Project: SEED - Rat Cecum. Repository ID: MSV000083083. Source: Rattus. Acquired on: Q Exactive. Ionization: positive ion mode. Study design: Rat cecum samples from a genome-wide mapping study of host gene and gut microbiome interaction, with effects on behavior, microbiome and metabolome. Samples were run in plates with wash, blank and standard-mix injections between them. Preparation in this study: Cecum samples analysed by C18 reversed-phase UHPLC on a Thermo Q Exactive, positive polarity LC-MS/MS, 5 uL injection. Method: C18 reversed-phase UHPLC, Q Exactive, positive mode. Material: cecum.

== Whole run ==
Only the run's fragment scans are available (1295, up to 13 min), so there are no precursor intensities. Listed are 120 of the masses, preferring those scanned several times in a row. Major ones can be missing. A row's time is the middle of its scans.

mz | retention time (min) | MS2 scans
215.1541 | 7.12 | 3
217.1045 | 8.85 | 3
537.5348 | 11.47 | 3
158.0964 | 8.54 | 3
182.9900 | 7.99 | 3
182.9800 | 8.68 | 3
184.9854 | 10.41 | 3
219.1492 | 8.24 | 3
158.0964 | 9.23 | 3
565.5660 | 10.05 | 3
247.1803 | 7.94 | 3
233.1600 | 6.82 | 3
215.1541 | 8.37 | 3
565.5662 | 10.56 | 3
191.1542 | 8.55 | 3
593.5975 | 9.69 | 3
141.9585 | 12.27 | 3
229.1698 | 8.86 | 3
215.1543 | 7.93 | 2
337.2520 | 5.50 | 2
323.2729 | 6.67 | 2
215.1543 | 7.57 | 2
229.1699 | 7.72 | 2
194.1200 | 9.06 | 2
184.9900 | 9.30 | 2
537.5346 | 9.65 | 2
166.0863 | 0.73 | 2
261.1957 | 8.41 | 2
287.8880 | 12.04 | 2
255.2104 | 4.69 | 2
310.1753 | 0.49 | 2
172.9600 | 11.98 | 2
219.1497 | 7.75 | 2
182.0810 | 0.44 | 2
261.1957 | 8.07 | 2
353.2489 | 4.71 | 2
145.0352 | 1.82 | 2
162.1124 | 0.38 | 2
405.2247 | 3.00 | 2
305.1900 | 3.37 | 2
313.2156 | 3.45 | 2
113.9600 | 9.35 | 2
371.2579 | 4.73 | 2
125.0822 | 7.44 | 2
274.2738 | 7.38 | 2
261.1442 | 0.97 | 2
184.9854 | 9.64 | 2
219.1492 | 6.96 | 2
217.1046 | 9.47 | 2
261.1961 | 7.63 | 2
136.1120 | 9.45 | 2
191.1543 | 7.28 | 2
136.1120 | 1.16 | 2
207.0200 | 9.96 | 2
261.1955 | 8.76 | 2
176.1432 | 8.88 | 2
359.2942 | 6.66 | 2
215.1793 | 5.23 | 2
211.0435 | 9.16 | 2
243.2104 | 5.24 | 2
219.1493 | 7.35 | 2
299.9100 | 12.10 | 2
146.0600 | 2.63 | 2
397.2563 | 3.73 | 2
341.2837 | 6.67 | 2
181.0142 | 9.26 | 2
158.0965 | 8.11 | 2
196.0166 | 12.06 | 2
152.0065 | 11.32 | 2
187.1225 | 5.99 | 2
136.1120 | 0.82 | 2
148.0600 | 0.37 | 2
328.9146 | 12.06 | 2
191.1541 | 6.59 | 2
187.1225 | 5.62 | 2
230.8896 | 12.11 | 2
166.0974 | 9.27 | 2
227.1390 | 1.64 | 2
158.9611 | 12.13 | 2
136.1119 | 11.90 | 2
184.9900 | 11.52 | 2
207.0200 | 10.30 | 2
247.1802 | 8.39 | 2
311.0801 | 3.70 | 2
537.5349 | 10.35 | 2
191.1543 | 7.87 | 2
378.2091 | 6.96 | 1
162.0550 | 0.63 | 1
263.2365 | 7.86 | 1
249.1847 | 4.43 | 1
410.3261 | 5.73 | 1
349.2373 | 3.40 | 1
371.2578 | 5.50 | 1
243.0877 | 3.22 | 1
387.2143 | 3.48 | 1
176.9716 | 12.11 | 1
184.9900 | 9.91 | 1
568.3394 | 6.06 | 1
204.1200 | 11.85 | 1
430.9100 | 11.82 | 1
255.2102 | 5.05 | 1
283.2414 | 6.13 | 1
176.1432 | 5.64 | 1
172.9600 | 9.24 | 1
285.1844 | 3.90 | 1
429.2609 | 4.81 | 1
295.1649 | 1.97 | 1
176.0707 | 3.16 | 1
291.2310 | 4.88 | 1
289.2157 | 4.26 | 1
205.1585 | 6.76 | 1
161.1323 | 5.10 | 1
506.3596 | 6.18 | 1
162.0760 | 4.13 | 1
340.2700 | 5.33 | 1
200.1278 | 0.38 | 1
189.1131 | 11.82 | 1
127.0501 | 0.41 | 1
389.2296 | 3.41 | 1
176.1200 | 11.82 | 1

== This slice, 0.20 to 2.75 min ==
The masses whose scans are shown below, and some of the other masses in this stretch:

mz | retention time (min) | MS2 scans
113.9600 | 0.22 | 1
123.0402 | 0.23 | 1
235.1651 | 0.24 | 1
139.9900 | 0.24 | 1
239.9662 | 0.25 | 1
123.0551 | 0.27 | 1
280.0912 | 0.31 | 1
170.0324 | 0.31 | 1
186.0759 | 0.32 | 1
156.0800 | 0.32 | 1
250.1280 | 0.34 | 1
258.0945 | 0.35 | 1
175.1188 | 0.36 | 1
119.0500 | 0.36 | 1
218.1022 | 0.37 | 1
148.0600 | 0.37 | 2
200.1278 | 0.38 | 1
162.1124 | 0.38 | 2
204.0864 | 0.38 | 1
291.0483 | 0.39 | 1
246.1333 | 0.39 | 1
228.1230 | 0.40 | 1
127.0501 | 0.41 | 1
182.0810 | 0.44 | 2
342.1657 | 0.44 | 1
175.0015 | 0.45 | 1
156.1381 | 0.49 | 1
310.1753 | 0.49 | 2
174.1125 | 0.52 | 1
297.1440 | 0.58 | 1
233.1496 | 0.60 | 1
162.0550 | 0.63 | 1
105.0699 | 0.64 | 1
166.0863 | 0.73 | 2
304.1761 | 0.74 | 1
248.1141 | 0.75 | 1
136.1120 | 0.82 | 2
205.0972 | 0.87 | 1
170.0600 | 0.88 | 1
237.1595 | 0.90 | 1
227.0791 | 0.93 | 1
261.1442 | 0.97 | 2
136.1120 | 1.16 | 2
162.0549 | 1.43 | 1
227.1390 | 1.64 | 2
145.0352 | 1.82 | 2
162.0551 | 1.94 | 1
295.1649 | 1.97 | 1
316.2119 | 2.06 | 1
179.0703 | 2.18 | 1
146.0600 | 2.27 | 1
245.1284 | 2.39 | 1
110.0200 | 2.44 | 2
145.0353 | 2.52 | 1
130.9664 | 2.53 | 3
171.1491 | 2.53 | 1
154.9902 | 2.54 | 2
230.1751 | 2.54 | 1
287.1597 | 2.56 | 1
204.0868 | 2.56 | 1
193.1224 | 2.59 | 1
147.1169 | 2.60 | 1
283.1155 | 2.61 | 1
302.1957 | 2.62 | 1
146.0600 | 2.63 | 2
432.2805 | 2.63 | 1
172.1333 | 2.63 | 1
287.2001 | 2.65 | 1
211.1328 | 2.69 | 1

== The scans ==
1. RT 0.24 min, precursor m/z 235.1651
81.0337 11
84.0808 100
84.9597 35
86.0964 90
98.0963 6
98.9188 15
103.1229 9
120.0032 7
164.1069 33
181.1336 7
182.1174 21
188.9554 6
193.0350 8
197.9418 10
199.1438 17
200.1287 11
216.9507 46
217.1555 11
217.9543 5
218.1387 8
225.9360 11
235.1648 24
Likely formula C10H22N2O4 ([M+H]+, ion C10H23N2O4+). This scan alone may not settle the call.
Peaks:
  81.0337: C5H5O+
  84.0808: C5H10N+
  86.0964: C5H12N+
  98.0963: C6H12N+
  103.1229: C5H15N2+
  164.1069: C10H14NO+
  181.1336: C10H17N2O+ loss of 3 H2O
  182.1174: C10H16NO2+ loss of 2 H2O + NH3
  199.1438: C10H19N2O2+ loss of 2 H2O
  200.1287: C10H18NO3+ loss of H2O + NH3
  217.1555: C10H21N2O3+ loss of H2O
  218.1387: C10H20NO4+ loss of NH3
  235.1648: C10H23N2O4+ precursor
Candidates for C10H22N2O4 [M+H]+, with the chance of each:
  1-(5-aminopentylamino)-3,4,5-trihydroxypentan-2-one, NCCCCCNCC(=O)C(O)C(O)CO 0.35
  NCCCCCNCC1OC(O)C(O)C1O (in silico) 0.03
  something else 0.62

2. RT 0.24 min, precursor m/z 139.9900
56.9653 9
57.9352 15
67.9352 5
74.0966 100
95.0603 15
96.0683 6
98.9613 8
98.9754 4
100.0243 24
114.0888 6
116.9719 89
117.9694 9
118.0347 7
Reads as inorganic or metal-containing ion.

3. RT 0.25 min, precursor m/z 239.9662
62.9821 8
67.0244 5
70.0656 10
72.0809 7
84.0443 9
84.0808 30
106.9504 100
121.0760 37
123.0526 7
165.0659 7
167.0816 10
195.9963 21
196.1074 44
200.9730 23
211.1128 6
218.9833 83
No confident match or formula.

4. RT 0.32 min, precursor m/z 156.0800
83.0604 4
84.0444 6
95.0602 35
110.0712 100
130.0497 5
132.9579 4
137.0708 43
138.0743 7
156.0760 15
No annotation.

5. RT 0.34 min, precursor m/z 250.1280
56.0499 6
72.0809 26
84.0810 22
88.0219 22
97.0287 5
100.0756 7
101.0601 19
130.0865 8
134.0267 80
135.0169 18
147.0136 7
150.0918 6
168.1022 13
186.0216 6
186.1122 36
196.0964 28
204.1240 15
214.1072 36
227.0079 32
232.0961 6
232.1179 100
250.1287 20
Likely formula C10H19NO6 ([M+H]+, ion C10H20NO6+).
Peaks:
  56.0499: C3H6N+
  72.0809: C4H10N+
  84.0810: C5H10N+
  97.0287: C5H5O2+
  100.0756: C5H10NO+
  101.0601: C5H9O2+
  130.0865: C6H12NO2+
  150.0918: C9H12NO+
  168.1022: C9H14NO2+
  186.1122: C9H16NO3+ loss of CH2O2 + H2O
  196.0964: C10H14NO3+ loss of 3 H2O
  214.1072: C10H16NO4+ loss of 2 H2O
  232.1179: C10H18NO5+ loss of H2O
  250.1287: C10H20NO6+ precursor
Candidates for C10H19NO6 [M+H]+, with the chance of each:
  CC(C)C(NCC(=O)C(O)C(O)CO)C(=O)O 0.07
  CC(C)C(NCC1(O)OCC(O)C1O)C(=O)O (in silico) 0.07
  something else 0.86

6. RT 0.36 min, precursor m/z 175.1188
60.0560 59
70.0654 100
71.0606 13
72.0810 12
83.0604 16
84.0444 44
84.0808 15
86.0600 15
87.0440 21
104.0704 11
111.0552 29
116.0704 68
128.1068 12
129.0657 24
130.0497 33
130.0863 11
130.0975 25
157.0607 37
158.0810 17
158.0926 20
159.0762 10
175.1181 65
Likely Arginine, NC(N)=NCCCC(N)C(=O)O (C6H14N4O2, [M+H]+). Likely class: Carboxylic acids and derivatives.
Peaks:
  70.0654: C4H8N+
  71.0606: C3H7N2+
  72.0810: C4H10N+
  83.0604: C4H7N2+ loss of C2H8N2O2
  84.0444: C4H6NO+ loss of C2H9N3O
  84.0808: C5H10N+ loss of CH5N3O2
  86.0600: C4H8NO+ loss of C2H7N3O
  87.0440: C4H7O2+ loss of C2H8N4
  104.0704: C4H10NO2+ (piece *CCC(N)C(=O)O)
  111.0552: C5H7N2O+
  116.0704: C5H10NO2+ (piece *CCCC(N)C(=O)O)
  129.0657: C5H9N2O2+ loss of CH6N2
  130.0975: C5H12N3O+ loss of CH3NO
  158.0926: C6H12N3O2+ loss of NH3
  175.1181: C6H15N4O2+ precursor
Candidates for C6H14N4O2 [M+H]+, with the chance of each:
  Arginine, NC(N)=NCCCC(N)C(=O)O 0.82
  something else 0.18

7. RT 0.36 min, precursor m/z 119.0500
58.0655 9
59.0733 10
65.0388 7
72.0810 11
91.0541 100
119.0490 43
Mass differences fit CO to 91.0541. Fragments with one fitting formula: 91.0541 C7H7+, 72.0810 C4H10N+, 65.0388 C5H5+, 58.0655 C3H8N+. Often a marker: 91.0541 (benzyl or tropylium); isomers are possible.

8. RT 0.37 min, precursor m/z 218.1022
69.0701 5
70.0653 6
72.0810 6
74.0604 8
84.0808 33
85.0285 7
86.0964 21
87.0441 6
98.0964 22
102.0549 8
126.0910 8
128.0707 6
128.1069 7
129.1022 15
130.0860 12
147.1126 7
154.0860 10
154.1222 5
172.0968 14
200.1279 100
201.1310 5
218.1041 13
Likely formula C9H15NO5 ([M+H]+, ion C9H16NO5+).

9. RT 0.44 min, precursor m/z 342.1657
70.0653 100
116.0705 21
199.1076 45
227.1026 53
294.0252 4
[M+H]+ of C15H23N3O6; probably Pro-Glu-Pro, O=C(O)CCC(NC(=O)C1CCCN1)C(=O)N1CCCC1C(=O)O or a near isomer. Likely class: Polypeptides.
Peaks:
  70.0653: C4H8N+
  116.0705: C5H10NO2+
  199.1076: C9H15N2O3+
  227.1026: C10H15N2O4+

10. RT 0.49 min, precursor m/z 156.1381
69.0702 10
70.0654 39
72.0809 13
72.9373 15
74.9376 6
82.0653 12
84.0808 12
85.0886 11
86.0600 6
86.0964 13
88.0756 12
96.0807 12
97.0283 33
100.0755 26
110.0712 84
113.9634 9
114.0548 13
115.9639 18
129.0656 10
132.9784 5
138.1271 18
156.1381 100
Composition C9H18NO+; not identified further.

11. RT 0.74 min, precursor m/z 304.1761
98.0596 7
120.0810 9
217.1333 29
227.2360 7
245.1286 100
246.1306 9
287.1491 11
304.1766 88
[M+H]+ of C15H21N5O2; probably N=C(N)NCCCC1NC(=O)C(Cc2ccccc2)NC1=O or a near isomer. Likely class: Carboxylic acids and derivatives.
Peaks:
  98.0596: C5H8NO+
  120.0810: C8H10N+
  217.1333: C13H17N2O+ loss of C2H5N3O
  245.1286: C14H17N2O2+ loss of CH5N3
  304.1766: C15H22N5O2+ precursor

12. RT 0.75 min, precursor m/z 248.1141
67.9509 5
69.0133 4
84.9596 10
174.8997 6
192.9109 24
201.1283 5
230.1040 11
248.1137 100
Tentative composition C11H14N5O2+. This scan alone may not settle the call.

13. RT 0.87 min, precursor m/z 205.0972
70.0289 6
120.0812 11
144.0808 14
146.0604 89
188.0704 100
Likely Tryptophan, NC(Cc1c[nH]c2ccccc12)C(=O)O (C11H12N2O2, [M+H]+). Likely class: Indoles and derivatives.
Peaks:
  70.0289: C3H4NO+
  120.0812: C8H10N+ loss of C3H3NO2
  144.0808: C10H10N+ loss of CH3NO2
  146.0604: C9H8NO+ loss of C2H5NO
  188.0704: C11H10NO2+ loss of NH3
Candidates for C11H12N2O2 [M+H]+, with the chance of each:
  Tryptophan, NC(Cc1c[nH]c2ccccc12)C(=O)O 0.82
  something else 0.18

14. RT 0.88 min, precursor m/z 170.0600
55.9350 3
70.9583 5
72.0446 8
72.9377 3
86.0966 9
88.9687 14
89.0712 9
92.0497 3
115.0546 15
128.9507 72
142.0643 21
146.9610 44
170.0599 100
Composition C11H8NO+; not identified further. Possibly formed in the source.

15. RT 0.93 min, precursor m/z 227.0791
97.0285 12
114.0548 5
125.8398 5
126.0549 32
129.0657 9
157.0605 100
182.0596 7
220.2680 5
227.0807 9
Appears at about the same time as scan 13, and together they fit one molecule, C11H12N2O2, as [M+H]+ there and [M+Na]+ here. That would make the ion C11H12N2NaO2+.

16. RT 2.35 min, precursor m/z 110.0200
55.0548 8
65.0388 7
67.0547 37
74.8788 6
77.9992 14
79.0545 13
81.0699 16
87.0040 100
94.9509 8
Reads as inorganic or metal-containing ion. This scan alone may not settle the call.

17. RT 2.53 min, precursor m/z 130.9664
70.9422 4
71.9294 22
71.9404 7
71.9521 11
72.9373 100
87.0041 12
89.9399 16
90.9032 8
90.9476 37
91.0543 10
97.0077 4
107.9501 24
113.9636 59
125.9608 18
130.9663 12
Reads as inorganic or metal-containing ion.

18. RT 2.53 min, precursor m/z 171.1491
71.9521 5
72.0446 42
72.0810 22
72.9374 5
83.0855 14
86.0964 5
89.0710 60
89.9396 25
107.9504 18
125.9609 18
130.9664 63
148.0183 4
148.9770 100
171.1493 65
Tentative composition C9H19N2O+. Some main peaks are unassigned, so the spectrum may be mixed.

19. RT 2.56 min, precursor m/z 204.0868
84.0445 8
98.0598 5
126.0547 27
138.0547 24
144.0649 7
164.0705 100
Tentative composition C8H14NO5+. Some main peaks are unassigned, so the spectrum may be mixed.

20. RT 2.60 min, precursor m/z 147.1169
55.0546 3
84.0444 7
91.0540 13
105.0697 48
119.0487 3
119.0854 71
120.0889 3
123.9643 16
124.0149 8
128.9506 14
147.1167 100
Composition C11H15+; not identified further. This scan alone may not settle the call.
Peaks:
  55.0546: C4H7+ loss of C7H8
  91.0540: C7H7+ loss of C4H8
  105.0697: C8H9+ loss of C3H6
  119.0854: C9H11+ loss of C2H4
  147.1167: C11H15+ precursor

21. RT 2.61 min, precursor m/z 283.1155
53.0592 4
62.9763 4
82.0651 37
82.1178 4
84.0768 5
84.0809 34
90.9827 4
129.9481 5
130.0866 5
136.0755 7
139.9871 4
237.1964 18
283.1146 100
Fragments with one fitting formula: 136.0755 C8H10NO+, 130.0866 C6H12NO2+, 84.0809 C5H10N+, 82.0651 C5H8N+. Often a marker: 136.0755 (tyrosine immonium), 84.0809 (lysine or pipecolate immonium); isomers are possible.

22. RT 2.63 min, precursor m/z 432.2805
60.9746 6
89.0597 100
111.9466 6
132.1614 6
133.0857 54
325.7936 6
Tentative composition C18H42NO10+.
Peaks:
  89.0597: C4H9O2+
  133.0857: C6H13O3+

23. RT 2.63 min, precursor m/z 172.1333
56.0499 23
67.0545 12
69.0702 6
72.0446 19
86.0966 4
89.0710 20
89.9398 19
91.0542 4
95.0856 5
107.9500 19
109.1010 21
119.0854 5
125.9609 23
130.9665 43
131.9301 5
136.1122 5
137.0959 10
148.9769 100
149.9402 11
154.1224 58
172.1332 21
Composition C9H18NO2+; not identified further. Some main peaks are unassigned, so the spectrum may be mixed.

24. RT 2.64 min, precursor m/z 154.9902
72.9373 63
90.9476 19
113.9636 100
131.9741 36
Reads as inorganic or metal-containing ion.

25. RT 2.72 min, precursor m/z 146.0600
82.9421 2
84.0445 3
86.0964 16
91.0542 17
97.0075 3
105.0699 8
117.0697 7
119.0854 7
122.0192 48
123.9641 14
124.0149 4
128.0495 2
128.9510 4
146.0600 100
Tentative composition C9H8NO+.

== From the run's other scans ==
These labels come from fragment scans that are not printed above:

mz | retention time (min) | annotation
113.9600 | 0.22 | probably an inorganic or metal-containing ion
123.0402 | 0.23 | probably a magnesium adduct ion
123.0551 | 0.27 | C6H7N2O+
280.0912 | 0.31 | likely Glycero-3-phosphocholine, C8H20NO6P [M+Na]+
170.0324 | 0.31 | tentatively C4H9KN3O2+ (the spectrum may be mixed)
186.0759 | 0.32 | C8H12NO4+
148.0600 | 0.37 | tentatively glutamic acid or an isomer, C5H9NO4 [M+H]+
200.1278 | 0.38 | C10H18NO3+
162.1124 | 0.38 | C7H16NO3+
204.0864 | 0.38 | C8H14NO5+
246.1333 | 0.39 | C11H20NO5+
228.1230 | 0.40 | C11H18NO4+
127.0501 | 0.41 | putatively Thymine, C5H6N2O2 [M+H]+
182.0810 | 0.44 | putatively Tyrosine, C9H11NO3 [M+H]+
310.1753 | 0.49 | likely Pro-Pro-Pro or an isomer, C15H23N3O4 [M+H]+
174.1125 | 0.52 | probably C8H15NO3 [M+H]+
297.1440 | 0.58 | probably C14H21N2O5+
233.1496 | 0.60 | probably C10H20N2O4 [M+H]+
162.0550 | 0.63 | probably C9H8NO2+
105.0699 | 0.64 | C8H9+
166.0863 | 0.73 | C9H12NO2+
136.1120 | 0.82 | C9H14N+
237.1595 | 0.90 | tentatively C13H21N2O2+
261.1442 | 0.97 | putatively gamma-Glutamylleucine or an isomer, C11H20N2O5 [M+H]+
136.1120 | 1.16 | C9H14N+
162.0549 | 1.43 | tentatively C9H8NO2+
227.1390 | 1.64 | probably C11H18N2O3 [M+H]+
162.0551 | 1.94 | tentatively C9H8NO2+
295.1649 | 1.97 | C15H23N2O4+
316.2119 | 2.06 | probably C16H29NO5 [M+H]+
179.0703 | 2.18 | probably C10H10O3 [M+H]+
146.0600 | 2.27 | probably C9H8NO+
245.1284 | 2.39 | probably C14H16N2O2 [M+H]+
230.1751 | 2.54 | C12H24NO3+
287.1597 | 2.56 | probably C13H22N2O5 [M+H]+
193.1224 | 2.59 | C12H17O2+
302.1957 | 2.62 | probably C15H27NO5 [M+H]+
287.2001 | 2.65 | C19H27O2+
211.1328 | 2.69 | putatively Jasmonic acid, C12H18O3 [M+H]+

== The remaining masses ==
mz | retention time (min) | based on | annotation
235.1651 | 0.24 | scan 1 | probably C10H22N2O4 [M+H]+
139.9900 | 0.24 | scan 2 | probably an inorganic or metal-containing ion
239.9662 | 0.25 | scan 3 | unlabelled
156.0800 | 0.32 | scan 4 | unlabelled
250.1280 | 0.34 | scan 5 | probably C10H19NO6 [M+H]+
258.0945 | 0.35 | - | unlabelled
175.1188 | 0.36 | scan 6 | likely Arginine, C6H14N4O2 [M+H]+
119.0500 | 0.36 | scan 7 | unlabelled
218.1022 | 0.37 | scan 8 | probably C9H15NO5 [M+H]+
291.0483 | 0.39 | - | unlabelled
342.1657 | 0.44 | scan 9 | likely Pro-Glu-Pro or an isomer, C15H23N3O6 [M+H]+
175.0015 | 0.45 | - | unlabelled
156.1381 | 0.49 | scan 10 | probably C9H18NO+
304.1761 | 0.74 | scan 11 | likely N=C(N)NCCCC1NC(=O)C(Cc2ccccc2)NC1=O or an isomer, C15H21N5O2 [M+H]+
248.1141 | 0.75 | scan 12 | tentatively C11H14N5O2+
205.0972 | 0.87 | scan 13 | likely Tryptophan, C11H12N2O2 [M+H]+
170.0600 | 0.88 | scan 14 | probably C11H8NO+
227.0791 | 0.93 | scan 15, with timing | probably [M+Na]+ of the molecule that gives 205.0972 (likely Tryptophan)
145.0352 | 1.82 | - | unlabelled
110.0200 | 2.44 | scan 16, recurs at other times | probably an inorganic or metal-containing ion (perhaps background, or a peak's tail)
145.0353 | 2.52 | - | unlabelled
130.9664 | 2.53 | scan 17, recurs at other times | probably an inorganic or metal-containing ion (perhaps background, or a peak's tail)
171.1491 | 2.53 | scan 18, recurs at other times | tentatively C9H19N2O+ (the spectrum may be mixed) (perhaps background, or a peak's tail)
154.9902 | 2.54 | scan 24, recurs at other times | probably an inorganic or metal-containing ion (perhaps background, or a peak's tail)
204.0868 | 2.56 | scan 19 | tentatively C8H14NO5+ (the spectrum may be mixed)
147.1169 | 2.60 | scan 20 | probably C11H15+
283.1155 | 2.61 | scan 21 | unlabelled
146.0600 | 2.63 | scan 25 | tentatively C9H8NO+
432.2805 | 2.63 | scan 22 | tentatively C18H42NO10+
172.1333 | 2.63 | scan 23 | probably C9H18NO2+ (the spectrum may be mixed)

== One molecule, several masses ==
- At 0.87 min, 2 masses probably come from one molecule, likely Tryptophan (C11H12N2O2): 205.0972 [M+H]+ and 227.0791 [M+Na]+.